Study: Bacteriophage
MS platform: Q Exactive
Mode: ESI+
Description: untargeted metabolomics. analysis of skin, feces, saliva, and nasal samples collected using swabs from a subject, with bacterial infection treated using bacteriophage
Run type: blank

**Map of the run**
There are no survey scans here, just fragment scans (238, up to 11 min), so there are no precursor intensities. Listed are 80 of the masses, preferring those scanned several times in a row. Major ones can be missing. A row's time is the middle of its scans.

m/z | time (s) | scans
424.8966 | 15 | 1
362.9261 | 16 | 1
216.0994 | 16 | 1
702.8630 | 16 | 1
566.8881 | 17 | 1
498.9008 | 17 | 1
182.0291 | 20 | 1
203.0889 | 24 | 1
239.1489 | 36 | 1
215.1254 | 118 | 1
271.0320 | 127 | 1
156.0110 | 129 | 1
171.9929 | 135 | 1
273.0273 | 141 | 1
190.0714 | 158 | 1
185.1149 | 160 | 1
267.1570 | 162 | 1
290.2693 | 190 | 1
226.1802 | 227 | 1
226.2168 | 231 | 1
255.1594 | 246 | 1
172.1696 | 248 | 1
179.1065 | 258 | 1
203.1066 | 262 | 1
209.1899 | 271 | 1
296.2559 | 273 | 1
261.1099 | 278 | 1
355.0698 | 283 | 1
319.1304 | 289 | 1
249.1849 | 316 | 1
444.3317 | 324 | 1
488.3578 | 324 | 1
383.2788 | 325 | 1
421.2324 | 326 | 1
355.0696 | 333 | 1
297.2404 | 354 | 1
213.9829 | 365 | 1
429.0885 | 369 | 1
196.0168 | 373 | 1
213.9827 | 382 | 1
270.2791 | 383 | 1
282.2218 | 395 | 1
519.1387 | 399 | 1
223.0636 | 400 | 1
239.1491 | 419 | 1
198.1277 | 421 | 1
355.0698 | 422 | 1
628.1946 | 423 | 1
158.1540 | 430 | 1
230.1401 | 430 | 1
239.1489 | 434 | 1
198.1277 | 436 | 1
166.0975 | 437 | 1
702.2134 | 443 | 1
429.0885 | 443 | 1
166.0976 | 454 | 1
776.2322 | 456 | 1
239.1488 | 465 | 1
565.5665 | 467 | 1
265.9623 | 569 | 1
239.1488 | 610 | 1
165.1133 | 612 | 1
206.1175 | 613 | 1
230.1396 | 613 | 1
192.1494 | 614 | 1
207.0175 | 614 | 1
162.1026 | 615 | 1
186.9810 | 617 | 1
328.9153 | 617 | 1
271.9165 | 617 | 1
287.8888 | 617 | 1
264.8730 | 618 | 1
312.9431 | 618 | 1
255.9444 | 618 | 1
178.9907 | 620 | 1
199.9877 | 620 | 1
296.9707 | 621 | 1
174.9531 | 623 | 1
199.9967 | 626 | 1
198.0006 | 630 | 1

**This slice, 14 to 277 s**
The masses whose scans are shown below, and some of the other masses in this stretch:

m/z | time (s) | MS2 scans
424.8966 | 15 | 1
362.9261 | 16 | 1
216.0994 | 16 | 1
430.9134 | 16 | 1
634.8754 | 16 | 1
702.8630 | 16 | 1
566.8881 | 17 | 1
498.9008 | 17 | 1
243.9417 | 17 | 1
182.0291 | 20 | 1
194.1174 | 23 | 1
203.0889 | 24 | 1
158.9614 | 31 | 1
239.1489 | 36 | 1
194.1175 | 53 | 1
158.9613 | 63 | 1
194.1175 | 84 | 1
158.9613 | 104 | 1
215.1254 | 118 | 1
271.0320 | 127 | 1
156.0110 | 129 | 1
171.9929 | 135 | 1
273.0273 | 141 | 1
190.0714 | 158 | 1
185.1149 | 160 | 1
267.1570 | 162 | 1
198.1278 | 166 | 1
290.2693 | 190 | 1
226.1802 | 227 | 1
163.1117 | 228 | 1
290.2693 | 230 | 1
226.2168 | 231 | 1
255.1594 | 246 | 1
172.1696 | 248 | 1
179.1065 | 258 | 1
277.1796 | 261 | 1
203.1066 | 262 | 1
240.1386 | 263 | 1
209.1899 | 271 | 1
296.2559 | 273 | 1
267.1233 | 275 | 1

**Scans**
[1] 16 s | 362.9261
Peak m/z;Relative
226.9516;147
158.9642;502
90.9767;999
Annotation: Reads as salt cluster ion.

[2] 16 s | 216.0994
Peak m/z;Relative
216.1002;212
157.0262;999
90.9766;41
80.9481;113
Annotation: C11H15NNaO2+; most likely C11H15NO2 as [M+Na]+. No structure assigned. This ion alone may not settle the call.
Assigned peaks:
- m/z 157.0262 C8H6NaO2+ (loss of C3H9N)
- m/z 216.1002 C11H15NNaO2+ precursor

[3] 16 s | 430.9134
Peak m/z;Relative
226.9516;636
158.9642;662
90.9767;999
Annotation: Reads as salt cluster ion.

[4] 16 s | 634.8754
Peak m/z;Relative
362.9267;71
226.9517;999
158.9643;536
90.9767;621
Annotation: Reads as salt cluster ion.

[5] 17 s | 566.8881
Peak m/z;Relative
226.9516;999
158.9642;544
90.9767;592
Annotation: Reads as salt cluster ion.

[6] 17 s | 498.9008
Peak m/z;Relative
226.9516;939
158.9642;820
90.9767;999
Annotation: Reads as salt cluster ion.

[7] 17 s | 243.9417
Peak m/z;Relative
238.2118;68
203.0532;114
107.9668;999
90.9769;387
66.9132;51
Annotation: Reads as inorganic or metal-containing ion.

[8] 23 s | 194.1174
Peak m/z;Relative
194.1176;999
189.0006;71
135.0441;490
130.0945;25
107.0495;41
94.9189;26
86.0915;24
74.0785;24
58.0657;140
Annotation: C11H16NO2+; most likely C11H16NO2 as [M]+. No structure assigned.
Chance of each structure for C11H16NO2 [M]+:
- (4-carboxyphenyl)methyl-trimethylazanium, C[N+](C)(C)Cc1ccc(C(=O)O)cc1 (51%)
- (3-carboxyphenyl)methyl-trimethylazanium, C[N+](C)(C)Cc1cccc(C(=O)O)c1 (6%)
- something else (43%)
Assigned peaks:
- m/z 58.0657 C3H8N+
- m/z 107.0495 C7H7O+ (loss of C4H9NO)
- m/z 135.0441 C8H7O2+ (loss of C3H9N)
- m/z 194.1176 C11H16NO2+ precursor

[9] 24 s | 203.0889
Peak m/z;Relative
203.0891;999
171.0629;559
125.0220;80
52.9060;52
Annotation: Best ion formula, uncertain: C7H16NaO5+. A better scan would help confirm this.
Assigned peaks:
- m/z 171.0629 C6H12NaO4+ (loss of CH4O)
- m/z 203.0891 C7H16NaO5+ precursor

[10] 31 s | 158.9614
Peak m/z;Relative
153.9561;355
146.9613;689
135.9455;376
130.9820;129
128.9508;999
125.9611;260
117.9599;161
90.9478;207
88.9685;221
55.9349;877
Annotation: Reads as salt cluster ion.

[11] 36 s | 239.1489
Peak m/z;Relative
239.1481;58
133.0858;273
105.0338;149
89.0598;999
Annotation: [M+H]+ of C10H22O6, probably pentaethylene glycol, OCCOCCOCCOCCOCCO. Likely class: Organooxygen compounds.
Chance of each structure for C10H22O6 [M+H]+:
- pentaethylene glycol, OCCOCCOCCOCCOCCO (86%)
- something else (14%)
Assigned peaks:
- m/z 89.0598 C4H9O2+ (piece *CCOCCO)
- m/z 105.0338 C7H5O+
- m/z 133.0858 C6H13O3+ (piece *CCOCCOCCO)
- m/z 239.1481 C10H23O6+ precursor

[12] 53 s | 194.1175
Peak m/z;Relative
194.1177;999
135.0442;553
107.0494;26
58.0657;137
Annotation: C11H16NO2+; most likely C11H16NO2 as [M]+. No structure assigned.
Chance of each structure for C11H16NO2 [M]+:
- (4-carboxyphenyl)methyl-trimethylazanium, C[N+](C)(C)Cc1ccc(C(=O)O)cc1 (52%)
- (3-carboxyphenyl)methyl-trimethylazanium, C[N+](C)(C)Cc1cccc(C(=O)O)c1 (6%)
- something else (42%)
Assigned peaks:
- m/z 58.0657 C3H8N+
- m/z 107.0494 C7H7O+ (loss of C4H9NO)
- m/z 135.0442 C8H7O2+ (loss of C3H9N)
- m/z 194.1177 C11H16NO2+ precursor

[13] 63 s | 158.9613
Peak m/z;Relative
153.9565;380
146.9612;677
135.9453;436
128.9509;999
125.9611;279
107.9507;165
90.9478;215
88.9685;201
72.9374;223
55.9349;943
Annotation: Reads as salt cluster ion.

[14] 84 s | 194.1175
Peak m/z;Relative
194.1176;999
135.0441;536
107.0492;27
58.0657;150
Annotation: C11H16NO2+; most likely C11H16NO2 as [M]+. No structure assigned.
Chance of each structure for C11H16NO2 [M]+:
- (4-carboxyphenyl)methyl-trimethylazanium, C[N+](C)(C)Cc1ccc(C(=O)O)cc1 (52%)
- (3-carboxyphenyl)methyl-trimethylazanium, C[N+](C)(C)Cc1cccc(C(=O)O)c1 (6%)
- something else (42%)
Assigned peaks:
- m/z 58.0657 C3H8N+
- m/z 107.0492 C7H7O+ (loss of C4H9NO)
- m/z 135.0441 C8H7O2+ (loss of C3H9N)
- m/z 194.1176 C11H16NO2+ precursor

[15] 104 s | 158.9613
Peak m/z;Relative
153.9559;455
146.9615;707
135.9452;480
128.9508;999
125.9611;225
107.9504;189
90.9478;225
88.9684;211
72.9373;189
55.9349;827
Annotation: Reads as salt cluster ion.

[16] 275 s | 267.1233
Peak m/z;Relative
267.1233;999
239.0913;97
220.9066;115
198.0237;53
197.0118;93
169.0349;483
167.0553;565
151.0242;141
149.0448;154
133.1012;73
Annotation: Reads as siloxane background ion.

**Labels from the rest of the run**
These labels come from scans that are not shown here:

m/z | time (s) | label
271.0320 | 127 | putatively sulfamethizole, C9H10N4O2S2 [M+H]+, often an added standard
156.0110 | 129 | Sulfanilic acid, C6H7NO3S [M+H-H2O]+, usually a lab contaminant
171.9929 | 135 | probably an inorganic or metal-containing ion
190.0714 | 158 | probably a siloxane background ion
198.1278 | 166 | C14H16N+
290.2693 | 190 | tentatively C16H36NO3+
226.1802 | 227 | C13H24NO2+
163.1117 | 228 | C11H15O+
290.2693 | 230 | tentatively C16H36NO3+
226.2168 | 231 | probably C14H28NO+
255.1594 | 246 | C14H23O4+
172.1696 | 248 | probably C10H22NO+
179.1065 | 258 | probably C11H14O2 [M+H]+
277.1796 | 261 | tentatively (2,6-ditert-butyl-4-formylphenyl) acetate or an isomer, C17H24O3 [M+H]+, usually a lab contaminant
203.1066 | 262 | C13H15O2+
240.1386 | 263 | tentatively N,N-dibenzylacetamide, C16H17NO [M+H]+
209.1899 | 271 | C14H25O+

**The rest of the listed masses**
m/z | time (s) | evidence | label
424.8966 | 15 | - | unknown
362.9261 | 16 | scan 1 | probably a salt cluster ion
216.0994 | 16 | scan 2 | probably C11H15NO2 [M+Na]+
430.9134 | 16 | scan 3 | probably a salt cluster ion
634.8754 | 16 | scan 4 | probably a salt cluster ion
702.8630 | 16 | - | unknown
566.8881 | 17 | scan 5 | probably a salt cluster ion
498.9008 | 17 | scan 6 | probably a salt cluster ion
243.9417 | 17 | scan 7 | probably an inorganic or metal-containing ion
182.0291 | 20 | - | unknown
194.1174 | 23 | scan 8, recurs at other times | probably C11H16NO2 [M]+ (perhaps background, or a peak's tail)
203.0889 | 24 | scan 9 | tentatively C7H16NaO5+
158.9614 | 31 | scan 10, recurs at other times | probably a salt cluster ion (perhaps background, or a peak's tail)
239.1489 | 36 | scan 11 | likely pentaethylene glycol, C10H22O6 [M+H]+, usually a lab contaminant
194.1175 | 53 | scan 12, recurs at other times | probably C11H16NO2 [M]+ (perhaps background, or a peak's tail)
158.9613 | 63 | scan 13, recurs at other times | probably a salt cluster ion (perhaps background, or a peak's tail)
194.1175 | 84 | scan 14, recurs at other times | probably C11H16NO2 [M]+ (perhaps background, or a peak's tail)
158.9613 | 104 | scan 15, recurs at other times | probably a salt cluster ion (perhaps background, or a peak's tail)
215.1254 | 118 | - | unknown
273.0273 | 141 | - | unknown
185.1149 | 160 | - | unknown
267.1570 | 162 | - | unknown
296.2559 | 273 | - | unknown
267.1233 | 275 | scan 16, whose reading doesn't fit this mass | unknown